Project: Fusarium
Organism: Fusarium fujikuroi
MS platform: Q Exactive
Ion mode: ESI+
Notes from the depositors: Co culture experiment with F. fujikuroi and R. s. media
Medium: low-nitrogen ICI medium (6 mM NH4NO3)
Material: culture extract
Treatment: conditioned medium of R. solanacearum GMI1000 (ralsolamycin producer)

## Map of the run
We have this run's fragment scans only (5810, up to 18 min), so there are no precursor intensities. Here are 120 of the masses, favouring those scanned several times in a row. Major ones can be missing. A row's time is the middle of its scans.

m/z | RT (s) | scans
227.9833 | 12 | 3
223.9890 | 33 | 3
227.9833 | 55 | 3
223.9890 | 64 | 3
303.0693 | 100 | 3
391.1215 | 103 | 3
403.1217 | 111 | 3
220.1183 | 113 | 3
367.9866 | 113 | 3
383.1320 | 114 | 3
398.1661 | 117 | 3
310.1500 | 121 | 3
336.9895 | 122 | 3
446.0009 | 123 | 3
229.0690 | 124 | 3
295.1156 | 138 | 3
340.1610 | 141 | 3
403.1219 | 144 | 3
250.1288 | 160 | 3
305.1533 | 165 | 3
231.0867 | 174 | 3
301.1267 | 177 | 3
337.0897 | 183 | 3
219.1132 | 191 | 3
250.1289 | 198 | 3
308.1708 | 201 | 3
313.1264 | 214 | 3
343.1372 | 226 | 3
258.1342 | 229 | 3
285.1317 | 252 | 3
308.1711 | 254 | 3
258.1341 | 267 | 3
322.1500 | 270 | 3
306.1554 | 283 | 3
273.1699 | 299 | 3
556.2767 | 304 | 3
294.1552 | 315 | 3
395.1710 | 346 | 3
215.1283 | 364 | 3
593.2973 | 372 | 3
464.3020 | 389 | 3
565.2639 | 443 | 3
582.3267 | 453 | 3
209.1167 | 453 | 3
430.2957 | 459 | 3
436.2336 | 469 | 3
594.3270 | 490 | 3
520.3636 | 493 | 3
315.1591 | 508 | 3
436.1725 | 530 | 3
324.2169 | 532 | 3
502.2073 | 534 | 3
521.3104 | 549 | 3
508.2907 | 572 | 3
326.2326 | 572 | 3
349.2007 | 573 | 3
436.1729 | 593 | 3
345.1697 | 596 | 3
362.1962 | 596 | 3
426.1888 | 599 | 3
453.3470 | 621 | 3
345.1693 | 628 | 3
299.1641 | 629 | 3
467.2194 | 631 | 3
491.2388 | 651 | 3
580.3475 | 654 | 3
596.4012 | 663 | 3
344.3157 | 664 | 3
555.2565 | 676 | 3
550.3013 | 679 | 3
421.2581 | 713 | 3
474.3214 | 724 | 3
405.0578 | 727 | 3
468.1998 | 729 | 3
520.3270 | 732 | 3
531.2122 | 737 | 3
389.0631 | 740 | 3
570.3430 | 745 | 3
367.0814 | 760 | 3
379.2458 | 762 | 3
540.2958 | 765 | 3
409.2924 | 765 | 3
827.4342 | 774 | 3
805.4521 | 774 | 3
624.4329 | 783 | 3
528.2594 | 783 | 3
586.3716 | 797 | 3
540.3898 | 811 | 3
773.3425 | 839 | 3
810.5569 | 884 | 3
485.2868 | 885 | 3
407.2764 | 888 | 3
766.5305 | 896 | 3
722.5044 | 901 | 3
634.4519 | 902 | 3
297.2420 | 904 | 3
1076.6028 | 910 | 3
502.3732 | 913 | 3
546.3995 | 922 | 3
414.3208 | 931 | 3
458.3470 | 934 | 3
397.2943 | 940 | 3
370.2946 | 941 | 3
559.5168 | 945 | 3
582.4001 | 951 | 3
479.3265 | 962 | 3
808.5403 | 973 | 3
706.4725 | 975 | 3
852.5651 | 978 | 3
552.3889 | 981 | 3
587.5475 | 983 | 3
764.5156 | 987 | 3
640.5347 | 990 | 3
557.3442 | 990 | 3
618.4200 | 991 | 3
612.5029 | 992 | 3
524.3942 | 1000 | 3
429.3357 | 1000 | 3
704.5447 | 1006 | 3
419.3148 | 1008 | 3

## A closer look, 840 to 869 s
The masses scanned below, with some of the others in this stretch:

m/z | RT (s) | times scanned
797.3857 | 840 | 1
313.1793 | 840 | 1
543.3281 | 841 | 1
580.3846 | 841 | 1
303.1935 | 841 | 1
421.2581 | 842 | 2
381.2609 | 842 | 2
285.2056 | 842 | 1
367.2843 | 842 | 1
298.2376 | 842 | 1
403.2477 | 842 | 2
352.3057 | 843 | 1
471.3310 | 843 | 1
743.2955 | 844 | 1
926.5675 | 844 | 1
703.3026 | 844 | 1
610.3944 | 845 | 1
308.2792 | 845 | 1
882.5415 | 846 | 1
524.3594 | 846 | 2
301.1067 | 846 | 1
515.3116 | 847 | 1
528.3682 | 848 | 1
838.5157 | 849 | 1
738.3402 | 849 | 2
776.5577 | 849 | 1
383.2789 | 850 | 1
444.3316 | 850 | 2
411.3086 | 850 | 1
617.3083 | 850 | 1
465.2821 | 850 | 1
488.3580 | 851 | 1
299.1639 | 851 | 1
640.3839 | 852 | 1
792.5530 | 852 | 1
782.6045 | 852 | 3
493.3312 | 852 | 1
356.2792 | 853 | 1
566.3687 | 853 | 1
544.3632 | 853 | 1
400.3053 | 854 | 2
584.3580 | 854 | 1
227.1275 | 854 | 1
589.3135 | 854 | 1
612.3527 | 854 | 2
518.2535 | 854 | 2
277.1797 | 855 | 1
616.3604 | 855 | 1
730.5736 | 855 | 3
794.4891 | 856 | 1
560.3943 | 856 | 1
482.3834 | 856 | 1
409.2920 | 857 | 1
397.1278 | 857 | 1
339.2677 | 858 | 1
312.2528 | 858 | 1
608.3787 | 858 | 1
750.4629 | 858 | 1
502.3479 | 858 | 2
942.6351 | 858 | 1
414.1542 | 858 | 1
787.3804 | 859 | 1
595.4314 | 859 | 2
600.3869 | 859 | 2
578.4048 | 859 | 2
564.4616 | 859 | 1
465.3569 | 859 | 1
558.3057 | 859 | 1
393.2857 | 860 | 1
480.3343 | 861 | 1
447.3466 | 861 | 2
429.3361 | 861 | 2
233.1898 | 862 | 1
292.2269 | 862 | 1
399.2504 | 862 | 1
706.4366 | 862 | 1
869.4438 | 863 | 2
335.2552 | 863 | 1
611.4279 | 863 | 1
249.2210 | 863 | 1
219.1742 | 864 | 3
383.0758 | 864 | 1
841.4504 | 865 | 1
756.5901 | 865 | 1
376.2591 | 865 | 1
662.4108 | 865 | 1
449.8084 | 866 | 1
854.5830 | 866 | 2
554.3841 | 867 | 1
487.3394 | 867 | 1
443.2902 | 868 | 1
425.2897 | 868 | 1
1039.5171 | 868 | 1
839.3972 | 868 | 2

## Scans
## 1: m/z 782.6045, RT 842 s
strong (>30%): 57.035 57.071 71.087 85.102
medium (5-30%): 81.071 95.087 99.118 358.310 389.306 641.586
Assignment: Best ion formula, uncertain: C45H85NO7P+. Estimated probability 0.78. Class: Glycerophospholipids.
Fragment ions:
  641.586 = C43H77O3+
  389.306 = C25H41O3+
  358.310 = C24H40NO+
  99.118 = C7H15+
  95.087 = C7H11+
  85.102 = C6H13+
  81.071 = C6H9+
  71.087 = C5H11+
  57.071 = C4H9+
  57.035 = C3H5O+

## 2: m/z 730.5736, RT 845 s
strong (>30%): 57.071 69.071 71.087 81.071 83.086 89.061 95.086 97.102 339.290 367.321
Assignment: Ion formula C41H81NO7P+; adduct and structure open. Estimated probability 1.00. Class: Glycerophospholipids.
Fragment ions:
  367.321 = C23H43O3+
  339.290 = C21H39O3+
  97.102 = C7H13+
  95.086 = C7H11+
  83.086 = C6H11+
  81.071 = C6H9+
  71.087 = C5H11+
  69.071 = C5H9+
  57.071 = C4H9+

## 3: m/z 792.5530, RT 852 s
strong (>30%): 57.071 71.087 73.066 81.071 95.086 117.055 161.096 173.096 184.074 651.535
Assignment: Ion formula C45H79NO8P+; adduct and structure open. Estimated probability 0.97. Class: Glycerophospholipids.
Fragment ions:
  184.074 = C5H15NO4P+
  173.096 = C12H13O+
  161.096 = C11H13O+
  117.055 = C5H9O3+
  95.086 = C7H11+
  81.071 = C6H9+
  73.066 = C4H9O+
  71.087 = C5H11+
  57.071 = C4H9+

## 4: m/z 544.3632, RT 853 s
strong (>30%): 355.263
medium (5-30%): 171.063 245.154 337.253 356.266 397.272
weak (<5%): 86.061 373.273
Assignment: Ion C32H50NO6+, likely [M+NH4]+ of C32H46O6; structure open. Estimated probability 0.71. Class: Steroids and steroid derivatives.
Fragment ions:
  355.263 = C24H35O2+
  337.253 = C24H33O+
  245.154 = C16H21O2+

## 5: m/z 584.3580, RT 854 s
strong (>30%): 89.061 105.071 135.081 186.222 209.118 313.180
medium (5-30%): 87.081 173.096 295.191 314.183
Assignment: Small ions: 105.071 C8H9+, 89.061 C4H9O2+, 87.081 C5H11O+. Possible markers: 89.061 (polyethylene glycol unit).

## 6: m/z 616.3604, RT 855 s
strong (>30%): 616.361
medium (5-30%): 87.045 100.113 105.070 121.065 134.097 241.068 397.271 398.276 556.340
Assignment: Ion C33H55KNO7+, likely [M+K]+ of C33H55NO7; structure open. Estimated probability 0.83. Class: Steroids and steroid derivatives. Another ion of the same compound would help confirm this.
Fragment ions:
  616.361 = C33H55KNO7+ (precursor)
  556.340 = C31H51KNO5+
  397.271 = C21H42KO4+
  134.097 = C9H12N+
  105.070 = C8H9+
  100.113 = C6H14N+
  87.045 = C4H7O2+

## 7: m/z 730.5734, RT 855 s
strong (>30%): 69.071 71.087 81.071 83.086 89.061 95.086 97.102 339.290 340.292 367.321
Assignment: Ion formula C41H81NO7P+; adduct and structure open. Estimated probability 1.00. Class: Glycerophospholipids.
Fragment ions:
  367.321 = C23H43O3+
  339.290 = C21H39O3+
  97.102 = C7H13+
  95.086 = C7H11+
  83.086 = C6H11+
  81.071 = C6H9+
  71.087 = C5H11+
  69.071 = C5H9+

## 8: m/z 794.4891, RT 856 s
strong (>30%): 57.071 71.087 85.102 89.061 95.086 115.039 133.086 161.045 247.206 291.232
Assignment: Small ions: 133.086 C6H13O3+, 115.039 C5H7O3+, 95.086 C7H11+, 89.061 C4H9O2+, 85.102 C6H13+, 71.087 C5H11+. Possible markers: 133.086 (polyethylene glycol unit), 89.061 (polyethylene glycol unit).

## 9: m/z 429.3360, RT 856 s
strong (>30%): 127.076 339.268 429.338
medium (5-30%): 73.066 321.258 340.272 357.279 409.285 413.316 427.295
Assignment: Best ion formula, uncertain: C28H45O3+. Estimated probability 0.77.
Fragment ions:
  429.338 = C28H45O3+ (precursor)
  357.279 = C24H37O2+
  339.268 = C24H35O+
  127.076 = C7H11O2+
  73.066 = C4H9O+

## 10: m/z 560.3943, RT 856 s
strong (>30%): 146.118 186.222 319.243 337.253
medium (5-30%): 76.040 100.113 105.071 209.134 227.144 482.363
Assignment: Best ion formula, uncertain: C33H54NO6+. A better scan would help confirm this. Estimated probability 0.75.
Fragment ions:
  482.363 = C31H48NO3+
  337.253 = C24H33O+
  227.144 = C16H19O+
  209.134 = C16H17+
  186.222 = C12H28N+
  146.118 = C7H16NO2+
  105.071 = C8H9+
  100.113 = C6H14N+
  76.040 = C2H6NO2+

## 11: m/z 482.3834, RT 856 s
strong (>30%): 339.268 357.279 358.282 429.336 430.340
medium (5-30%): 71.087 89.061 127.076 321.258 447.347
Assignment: Likely CCC(O)COC(=O)CCC(C)C1CCC2C3CCC4CC(O)CCC4(C)C3CC(O)C12C or a close isomer (C28H48O5, [M+NH4]+). Much of the strong signal is not assigned to this ion.

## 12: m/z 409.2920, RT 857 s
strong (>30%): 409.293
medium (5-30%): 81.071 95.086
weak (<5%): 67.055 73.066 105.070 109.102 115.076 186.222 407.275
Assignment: Small ions: 109.102 C8H13+, 105.070 C8H9+, 95.086 C7H11+, 81.071 C6H9+, 73.066 C4H9O+, 67.055 C5H7+.

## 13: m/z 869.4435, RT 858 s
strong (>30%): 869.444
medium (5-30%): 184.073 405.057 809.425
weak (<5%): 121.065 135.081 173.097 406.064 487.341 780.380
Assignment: Precursor loses C2H4O2 to 809.425.

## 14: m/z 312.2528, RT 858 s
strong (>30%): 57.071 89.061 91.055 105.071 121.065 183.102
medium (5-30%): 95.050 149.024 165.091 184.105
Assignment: Tentatively NP-40, CC(C)(C)CC(C)(C)c1ccc(OCCOCCO)cc1 (C18H30O3, [M+NH4]+). Estimated probability 0.51.
Fragment ions:
  183.102 = C10H15O3+
  165.091 = C10H13O2+
  105.071 = C8H9+
  95.050 = C6H7O+
  91.055 = C7H7+
  57.071 = C4H9+
Ranked candidates for C18H30O3 [M+NH4]+:
  NP-40, CC(C)(C)CC(C)(C)c1ccc(OCCOCCO)cc1: 51%
  2-[2-[2-(2,4,4-trimethylpentan-2-yl)phenoxy]ethoxy]ethanol, CC(C)(C)CC(C)(C)c1ccccc1OCCOCCO: 4%
  other: 45%

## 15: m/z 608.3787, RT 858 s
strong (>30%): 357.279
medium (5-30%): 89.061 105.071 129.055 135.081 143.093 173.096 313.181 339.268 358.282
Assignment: Ion formula C33H54NO9+; adduct and structure open. Estimated probability 0.93. Class: Steroids and steroid derivatives. A better scan would help confirm this.
Fragment ions:
  357.279 = C24H37O2+
  339.268 = C24H35O+
  313.181 = C20H25O3+
  173.096 = C12H13O+
  129.055 = C6H9O3+
  105.071 = C8H9+

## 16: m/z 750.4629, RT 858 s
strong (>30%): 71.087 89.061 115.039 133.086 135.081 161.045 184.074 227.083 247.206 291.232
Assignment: Small ions: 133.086 C6H13O3+, 115.039 C5H7O3+, 89.061 C4H9O2+, 71.087 C5H11+. Possible markers: 133.086 (polyethylene glycol unit), 89.061 (polyethylene glycol unit).

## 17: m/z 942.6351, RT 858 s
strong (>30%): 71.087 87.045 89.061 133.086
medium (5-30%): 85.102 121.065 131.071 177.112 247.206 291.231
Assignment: [M+NH4]+ of C47H88O17; a weak lead is CCCCCCCCCc1ccc(OCCOCCOCCOCCOCCOCCOCCOCCOCCOCCOCCOCCOCCOCCOCCOCCO)cc1 or something close to it. Estimated probability 0.52.
Fragment ions:
  291.231 = C19H31O2+
  247.206 = C17H27O+
  177.112 = C8H17O4+
  133.086 = C6H13O3+
  131.071 = C6H11O3+
  89.061 = C4H9O2+
  87.045 = C4H7O2+
  85.102 = C6H13+
  71.087 = C5H11+
Ranked candidates for C47H88O17 [M+NH4]+:
  CCCCCCCCCc1ccc(OCCOCCOCCOCCOCCOCCOCCOCCOCCOCCOCCOCCOCCOCCOCCOCCO)cc1: 37%
  CCCCCCC(C)(C)c1ccc(OCCOCCOCCOCCOCCOCCOCCOCCOCCOCCOCCOCCOCCOCCOCCOCCO)cc1: 7%
  CCCCCC(C)(CC)c1ccc(OCCOCCOCCOCCOCCOCCOCCOCCOCCOCCOCCOCCOCCOCCOCCOCCO)cc1: 6%
  CCCC(C)(CC(C)C)c1ccc(OCCOCCOCCOCCOCCOCCOCCOCCOCCOCCOCCOCCOCCOCCOCCOCCO)cc1: 6%
  other: 44%

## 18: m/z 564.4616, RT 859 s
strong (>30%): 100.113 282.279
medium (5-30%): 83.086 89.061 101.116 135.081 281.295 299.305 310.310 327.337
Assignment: Small ions: 100.113 C6H14N+, 89.061 C4H9O2+, 83.086 C6H11+.

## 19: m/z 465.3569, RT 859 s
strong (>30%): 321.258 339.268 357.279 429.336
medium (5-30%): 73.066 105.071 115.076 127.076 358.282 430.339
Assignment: Elutes with scan 11, and the two masses fit one molecule, C28H48O5, as [M+NH4]+ there and [M+H]+ here. The ion is then C28H49O5+.
Fragment ions:
  429.336 = C28H45O3+
  127.076 = C7H11O2+
  115.076 = C6H11O2+
  105.071 = C8H9+
  73.066 = C4H9O+

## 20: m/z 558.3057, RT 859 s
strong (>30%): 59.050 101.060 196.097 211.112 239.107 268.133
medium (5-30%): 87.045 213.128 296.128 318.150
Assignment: Best ion formula, uncertain: C31H44NO8+. Estimated probability 0.61.
Fragment ions:
  296.128 = C18H18NO3+
  268.133 = C17H18NO2+
  239.107 = C16H15O2+
  213.128 = C15H17O+
  211.112 = C15H15O+
  196.097 = C10H14NO3+
  101.060 = C5H9O2+
  87.045 = C4H7O2+
  59.050 = C3H7O+

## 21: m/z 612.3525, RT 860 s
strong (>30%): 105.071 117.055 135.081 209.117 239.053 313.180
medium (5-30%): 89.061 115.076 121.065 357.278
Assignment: Small ions: 117.055 C5H9O3+, 115.076 C6H11O2+, 105.071 C8H9+, 89.061 C4H9O2+. Possible markers: 89.061 (polyethylene glycol unit).

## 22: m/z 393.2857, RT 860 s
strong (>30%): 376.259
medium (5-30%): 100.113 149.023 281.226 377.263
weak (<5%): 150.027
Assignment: Best ion formula, uncertain: C21H37N4O3+. Estimated probability 0.64.
Fragment ions:
  376.259 = C21H34N3O3+
  149.023 = C8H5O3+
  100.113 = C6H14N+
Ranked candidates for C21H33N3O3 [M+NH4]+:
  CC(C)(C)C(=O)Nc1cc(NC(=O)C(C)(C)C)cc(NC(=O)C(C)(C)C)c1: 25%
  other: 75%

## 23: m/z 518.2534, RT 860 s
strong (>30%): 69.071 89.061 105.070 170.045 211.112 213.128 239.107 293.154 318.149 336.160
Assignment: Small ions: 105.070 C8H9+, 89.061 C4H9O2+. Possible markers: 89.061 (polyethylene glycol unit).

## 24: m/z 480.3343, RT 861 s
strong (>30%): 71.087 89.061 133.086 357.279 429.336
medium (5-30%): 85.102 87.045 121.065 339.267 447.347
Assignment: Small ions: 133.086 C6H13O3+, 89.061 C4H9O2+, 87.045 C4H7O2+, 85.102 C6H13+, 71.087 C5H11+. Possible markers: 133.086 (polyethylene glycol unit), 89.061 (polyethylene glycol unit).

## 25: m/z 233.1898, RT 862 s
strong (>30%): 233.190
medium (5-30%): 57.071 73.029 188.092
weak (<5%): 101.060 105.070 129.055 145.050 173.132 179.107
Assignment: Best ion formula, uncertain: C16H25O+. This spectrum alone may not be enough to confirm it.

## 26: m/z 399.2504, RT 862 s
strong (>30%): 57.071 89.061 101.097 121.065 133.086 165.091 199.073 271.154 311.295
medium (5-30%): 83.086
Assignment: Likely Tri(butoxyethyl)phosphate, CCCCOCCOP(=O)(OCCOCCCC)OCCOCCCC or a close isomer (C18H39O7P, [M+H]+). Estimated probability 0.85.
Fragment ions:
  199.073 = C6H16O5P+
  165.091 = C10H13O2+
  133.086 = C6H13O3+
  101.097 = C6H13O+
  89.061 = C4H9O2+
  83.086 = C6H11+
  57.071 = C4H9+
Ranked candidates for C18H39O7P [M+H]+:
  Tri(butoxyethyl)phosphate, CCCCOCCOP(=O)(OCCOCCCC)OCCOCCCC: 48%
  tris(2-butan-2-yloxyethyl) phosphate, CCC(C)OCCOP(=O)(OCCOC(C)CC)OCCOC(C)CC: 3%
  other: 49%

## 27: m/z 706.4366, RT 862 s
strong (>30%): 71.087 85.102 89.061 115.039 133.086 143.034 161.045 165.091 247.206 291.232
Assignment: Candidate ion formulas, none certain: C35H64NO13+, score 0.50. Assuming C35H64NO13+: fragment formulas: 291.232 C19H31O2+, 247.206 C17H27O+, 165.091 C10H13O2+, 161.045 C6H9O5+, 143.034 C6H7O4+, 133.086 C6H13O3+, 115.039 C5H7O3+, 89.061 C4H9O2+, 85.102 C6H13+, 71.087 C5H11+.

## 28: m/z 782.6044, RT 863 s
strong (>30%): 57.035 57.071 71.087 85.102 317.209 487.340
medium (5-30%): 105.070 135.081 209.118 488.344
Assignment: Best ion formula, uncertain: C45H85NO7P+. Estimated probability 0.78. Class: Glycerophospholipids.
Fragment ions:
  209.118 = C12H17O3+
  105.070 = C8H9+
  85.102 = C6H13+
  71.087 = C5H11+
  57.071 = C4H9+
  57.035 = C3H5O+

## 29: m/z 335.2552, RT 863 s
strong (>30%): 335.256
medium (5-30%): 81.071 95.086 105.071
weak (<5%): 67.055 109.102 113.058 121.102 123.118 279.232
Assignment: Small ions: 123.118 C9H15+, 121.102 C9H13+, 109.102 C8H13+, 105.071 C8H9+, 95.086 C7H11+, 81.071 C6H9+. Candidate ion formulas, none certain: C19H36NaO3+, score 0.13.

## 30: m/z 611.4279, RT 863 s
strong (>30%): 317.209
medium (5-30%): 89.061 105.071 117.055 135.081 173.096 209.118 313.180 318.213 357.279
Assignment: A weak lead: FA 18:3;O, C18H30O3, [2M+Na]+. Another ion of the same compound would help confirm this. Estimated probability 0.50.
Fragment ions:
  317.209 = C18H30NaO3+
  313.180 = C20H25O3+
  209.118 = C12H17O3+
  173.096 = C12H13O+
  117.055 = C5H9O3+
  105.071 = C8H9+

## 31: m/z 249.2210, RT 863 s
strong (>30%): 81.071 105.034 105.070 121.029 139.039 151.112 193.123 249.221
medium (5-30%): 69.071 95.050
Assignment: Ion formula C17H29O+; adduct and structure open. Estimated probability 0.99.
Fragment ions:
  249.221 = C17H29O+ (precursor)
  151.112 = C10H15O+
  105.070 = C8H9+
  95.050 = C6H7O+
  81.071 = C6H9+
  69.071 = C5H9+

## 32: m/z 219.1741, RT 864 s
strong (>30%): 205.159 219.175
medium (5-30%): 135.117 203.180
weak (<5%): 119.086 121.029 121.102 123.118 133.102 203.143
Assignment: Ion formula C15H23O+; adduct and structure open. Estimated probability 1.00.
Fragment ions:
  219.175 = C15H23O+ (precursor)
  205.159 = C14H21O+
  203.143 = C14H19O+
  135.117 = C10H15+
  133.102 = C10H13+
  123.118 = C9H15+
  121.102 = C9H13+
  119.086 = C9H11+
Ranked candidates for C15H24O2 [M+H-H2O]+:
  2,6-di-tert-butyl-4-methoxyphenol, COc1cc(C(C)(C)C)c(O)c(C(C)(C)C)c1: 12%
  3,5-Di-tert-butyl-4-hydroxybenzyl alcohol, CC(C)(C)c1cc(CO)cc(C(C)(C)C)c1O: 10%
  other: 78%

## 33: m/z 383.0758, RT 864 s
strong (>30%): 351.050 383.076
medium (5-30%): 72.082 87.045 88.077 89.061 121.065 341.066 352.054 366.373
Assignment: Precursor loses CH4O to 351.050, C2H2O to 341.066. Small ions: 89.061 C4H9O2+, 88.077 C4H10NO+, 87.045 C4H7O2+, 72.082 C4H10N+. Possible markers: 89.061 (polyethylene glycol unit).

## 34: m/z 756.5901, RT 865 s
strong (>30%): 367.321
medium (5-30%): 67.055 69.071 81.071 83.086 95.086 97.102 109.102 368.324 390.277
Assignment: Ion C43H83NO7P+, likely [M+H]+ of C43H82NO7P; structure open. Estimated probability 0.98. Class: Glycerophospholipids.
Fragment ions:
  390.277 = C20H41NO4P+
  367.321 = C23H43O3+
  109.102 = C8H13+
  97.102 = C7H13+
  95.086 = C7H11+
  83.086 = C6H11+
  81.071 = C6H9+
  69.071 = C5H9+
  67.055 = C5H7+

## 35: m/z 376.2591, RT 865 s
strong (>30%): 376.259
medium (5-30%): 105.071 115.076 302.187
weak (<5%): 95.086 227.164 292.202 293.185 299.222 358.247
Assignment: [M+H]+ of C21H33N3O3; a weak lead is CC(C)(C)C(=O)Nc1cc(NC(=O)C(C)(C)C)cc(NC(=O)C(C)(C)C)c1 or something close to it. Estimated probability 0.51.
Fragment ions:
  376.259 = C21H34N3O3+ (precursor)
  302.187 = C17H24N3O2+
  292.202 = C16H26N3O2+
  227.164 = C13H23O3+
  115.076 = C6H11O2+
  105.071 = C8H9+
  95.086 = C7H11+
Ranked candidates for C21H33N3O3 [M+H]+:
  CC(C)(C)C(=O)Nc1cc(NC(=O)C(C)(C)C)cc(NC(=O)C(C)(C)C)c1: 22%
  other: 78%

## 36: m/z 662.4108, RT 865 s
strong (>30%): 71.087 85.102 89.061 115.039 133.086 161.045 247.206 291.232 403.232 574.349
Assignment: Best ion formula, uncertain: C33H60NO12+. Estimated probability 0.55.
Fragment ions:
  574.349 = C33H50O8+•
  403.232 = C20H35O8+
  291.232 = C19H31O2+
  247.206 = C17H27O+
  161.045 = C6H9O5+
  133.086 = C6H13O3+
  115.039 = C5H7O3+
  89.061 = C4H9O2+
  85.102 = C6H13+
  71.087 = C5H11+

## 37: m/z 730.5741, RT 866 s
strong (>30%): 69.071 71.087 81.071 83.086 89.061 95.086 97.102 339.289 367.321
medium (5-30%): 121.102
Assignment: Ion formula C41H81NO7P+; adduct and structure open. Estimated probability 1.00. Class: Glycerophospholipids.
Fragment ions:
  367.321 = C23H43O3+
  339.289 = C21H39O3+
  121.102 = C9H13+
  97.102 = C7H13+
  95.086 = C7H11+
  83.086 = C6H11+
  81.071 = C6H9+
  71.087 = C5H11+
  69.071 = C5H9+

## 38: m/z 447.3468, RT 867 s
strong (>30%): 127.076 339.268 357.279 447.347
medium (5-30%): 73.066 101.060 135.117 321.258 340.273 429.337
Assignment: Ion formula C28H47O4+; adduct and structure open. Estimated probability 1.00. Class: Steroids and steroid derivatives.
Fragment ions:
  447.347 = C28H47O4+ (precursor)
  429.337 = C28H45O3+
  357.279 = C24H37O2+
  135.117 = C10H15+
  127.076 = C7H11O2+
  101.060 = C5H9O2+
  73.066 = C4H9O+

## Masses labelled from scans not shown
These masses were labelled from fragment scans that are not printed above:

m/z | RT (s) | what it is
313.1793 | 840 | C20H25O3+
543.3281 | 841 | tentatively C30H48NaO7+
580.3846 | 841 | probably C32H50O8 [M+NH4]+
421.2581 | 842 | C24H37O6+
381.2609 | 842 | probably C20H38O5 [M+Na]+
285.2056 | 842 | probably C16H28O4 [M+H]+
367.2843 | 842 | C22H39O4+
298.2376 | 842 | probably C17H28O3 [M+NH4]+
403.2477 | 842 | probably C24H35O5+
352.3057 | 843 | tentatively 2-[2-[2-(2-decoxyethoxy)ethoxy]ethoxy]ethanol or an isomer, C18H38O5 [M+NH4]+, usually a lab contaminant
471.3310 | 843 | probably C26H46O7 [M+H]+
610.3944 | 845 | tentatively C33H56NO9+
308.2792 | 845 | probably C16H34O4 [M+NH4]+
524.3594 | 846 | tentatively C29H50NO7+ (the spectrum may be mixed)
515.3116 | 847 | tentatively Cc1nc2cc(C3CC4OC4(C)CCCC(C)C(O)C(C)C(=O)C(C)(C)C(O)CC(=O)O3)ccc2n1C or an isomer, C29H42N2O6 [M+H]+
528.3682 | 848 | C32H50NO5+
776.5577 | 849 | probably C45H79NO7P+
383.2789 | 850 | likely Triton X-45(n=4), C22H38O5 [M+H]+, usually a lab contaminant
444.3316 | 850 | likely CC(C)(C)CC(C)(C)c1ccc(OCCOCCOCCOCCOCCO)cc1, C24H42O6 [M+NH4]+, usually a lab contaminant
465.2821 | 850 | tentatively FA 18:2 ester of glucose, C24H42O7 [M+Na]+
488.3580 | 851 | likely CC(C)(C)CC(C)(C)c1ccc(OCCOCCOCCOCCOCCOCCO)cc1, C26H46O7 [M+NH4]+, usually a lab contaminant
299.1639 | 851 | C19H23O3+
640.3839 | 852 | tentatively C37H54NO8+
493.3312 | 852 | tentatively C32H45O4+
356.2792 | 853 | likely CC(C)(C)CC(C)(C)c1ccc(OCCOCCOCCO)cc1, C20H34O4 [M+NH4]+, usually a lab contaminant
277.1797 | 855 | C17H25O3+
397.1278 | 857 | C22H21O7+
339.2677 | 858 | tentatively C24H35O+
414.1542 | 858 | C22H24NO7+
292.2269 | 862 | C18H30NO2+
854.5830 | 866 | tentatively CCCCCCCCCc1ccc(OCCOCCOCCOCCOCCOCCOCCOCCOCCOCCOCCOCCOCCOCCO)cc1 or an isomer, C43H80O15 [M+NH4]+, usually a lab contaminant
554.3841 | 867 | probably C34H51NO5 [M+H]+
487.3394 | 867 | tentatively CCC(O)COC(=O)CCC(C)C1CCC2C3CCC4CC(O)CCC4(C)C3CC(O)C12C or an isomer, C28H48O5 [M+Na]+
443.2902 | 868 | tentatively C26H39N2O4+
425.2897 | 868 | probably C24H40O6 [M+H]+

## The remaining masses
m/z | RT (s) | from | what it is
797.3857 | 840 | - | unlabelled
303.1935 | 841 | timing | probably [M+Na]+ of the molecule that gives 298.2376 (C17H28O3)
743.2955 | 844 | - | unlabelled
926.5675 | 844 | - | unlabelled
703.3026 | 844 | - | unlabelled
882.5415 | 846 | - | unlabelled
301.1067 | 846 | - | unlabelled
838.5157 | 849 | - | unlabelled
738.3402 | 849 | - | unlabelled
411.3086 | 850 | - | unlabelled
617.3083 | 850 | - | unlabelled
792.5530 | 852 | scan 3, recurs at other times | C45H79NO8P+ (perhaps background, or a peak's tail)
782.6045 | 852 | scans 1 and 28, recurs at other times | tentatively C45H85NO7P+ (perhaps background, or a peak's tail)
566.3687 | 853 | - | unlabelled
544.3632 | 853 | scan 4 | probably C32H46O6 [M+NH4]+
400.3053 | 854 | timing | probably [M+NH4]+ of the molecule that gives 383.2789 (likely Triton X-45(n=4)), usually a lab contaminant
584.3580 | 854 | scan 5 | unlabelled
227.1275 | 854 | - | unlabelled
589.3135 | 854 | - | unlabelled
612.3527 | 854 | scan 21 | unlabelled
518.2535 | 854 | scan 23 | unlabelled
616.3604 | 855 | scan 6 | probably C33H55NO7 [M+K]+
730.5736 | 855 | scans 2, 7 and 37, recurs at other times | C41H81NO7P+ (perhaps background, or a peak's tail)
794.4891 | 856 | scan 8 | unlabelled
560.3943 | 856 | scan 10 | tentatively C33H54NO6+
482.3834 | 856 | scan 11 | likely CCC(O)COC(=O)CCC(C)C1CCC2C3CCC4CC(O)CCC4(C)C3CC(O)C12C or an isomer, C28H48O5 [M+NH4]+ (the spectrum may be mixed)
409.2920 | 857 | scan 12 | unlabelled
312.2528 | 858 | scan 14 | tentatively NP-40, C18H30O3 [M+NH4]+, usually a lab contaminant
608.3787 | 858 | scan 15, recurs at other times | probably C33H54NO9+ (perhaps background, or a peak's tail)
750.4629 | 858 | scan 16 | unlabelled
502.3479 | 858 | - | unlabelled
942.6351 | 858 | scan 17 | tentatively CCCCCCCCCc1ccc(OCCOCCOCCOCCOCCOCCOCCOCCOCCOCCOCCOCCOCCOCCOCCOCCO)cc1 or an isomer, C47H88O17 [M+NH4]+, usually a lab contaminant
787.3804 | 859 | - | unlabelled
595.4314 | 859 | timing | probably [M+NH4]+ of the molecule that gives 616.3604 (C33H55NO7)
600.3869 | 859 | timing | probably [M+Na]+ of the molecule that gives 616.3604 (C33H55NO7)
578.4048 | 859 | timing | probably [M+H]+ of the molecule that gives 616.3604 (C33H55NO7)
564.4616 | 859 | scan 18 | unlabelled
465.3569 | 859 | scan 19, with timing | probably [M+H]+ of the molecule that gives 482.3834 (C28H48O5)
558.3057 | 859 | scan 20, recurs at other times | tentatively C31H44NO8+ (perhaps background, or a peak's tail)
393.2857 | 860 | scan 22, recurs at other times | tentatively C21H37N4O3+ (perhaps background, or a peak's tail)
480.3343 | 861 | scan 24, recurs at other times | unlabelled (perhaps background, or a peak's tail)
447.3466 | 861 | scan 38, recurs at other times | C28H47O4+ (perhaps background, or a peak's tail)
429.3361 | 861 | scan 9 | tentatively C28H45O3+
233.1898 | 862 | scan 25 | tentatively C16H25O+
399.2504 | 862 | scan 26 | likely Tri(butoxyethyl)phosphate or an isomer, C18H39O7P [M+H]+, usually a lab contaminant
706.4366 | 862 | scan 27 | unlabelled
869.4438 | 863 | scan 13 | unlabelled
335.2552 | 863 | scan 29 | unlabelled
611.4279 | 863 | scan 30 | tentatively FA 18:3;O, C18H30O3 [2M+Na]+
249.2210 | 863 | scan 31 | C17H29O+
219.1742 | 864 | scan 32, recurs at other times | C15H23O+ (perhaps background, or a peak's tail)
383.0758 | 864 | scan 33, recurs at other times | unlabelled (perhaps background, or a peak's tail)
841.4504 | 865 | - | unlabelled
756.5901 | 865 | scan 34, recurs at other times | probably C43H82NO7P [M+H]+ (perhaps background, or a peak's tail)
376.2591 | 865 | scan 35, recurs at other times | tentatively CC(C)(C)C(=O)Nc1cc(NC(=O)C(C)(C)C)cc(NC(=O)C(C)(C)C)c1 or an isomer, C21H33N3O3 [M+H]+, usually a lab contaminant (perhaps background, or a peak's tail)
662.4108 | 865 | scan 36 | tentatively C33H60NO12+
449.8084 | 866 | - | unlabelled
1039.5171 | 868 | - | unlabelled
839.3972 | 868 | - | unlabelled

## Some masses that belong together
- At 842 s, 2 masses probably come from one molecule, C17H28O3: 298.2376 [M+NH4]+ and 303.1935 [M+Na]+.
- At 850 s, 2 masses probably come from one molecule, likely Triton X-45(n=4) (C22H38O5), usually a lab contaminant: 383.2789 [M+H]+ and 400.3053 [M+NH4]+.
- At 855 s, 4 masses probably come from one molecule, C33H55NO7: 616.3604 [M+K]+, 578.4048 [M+H]+, 600.3869 [M+Na]+ and 595.4314 [M+NH4]+.
- At 856 s, 2 masses probably come from one molecule, likely CCC(O)COC(=O)CCC(C)C1CCC2C3CCC4CC(O)CCC4(C)C3CC(O)C12C or an isomer (C28H48O5): 482.3834 [M+NH4]+ and 465.3569 [M+H]+.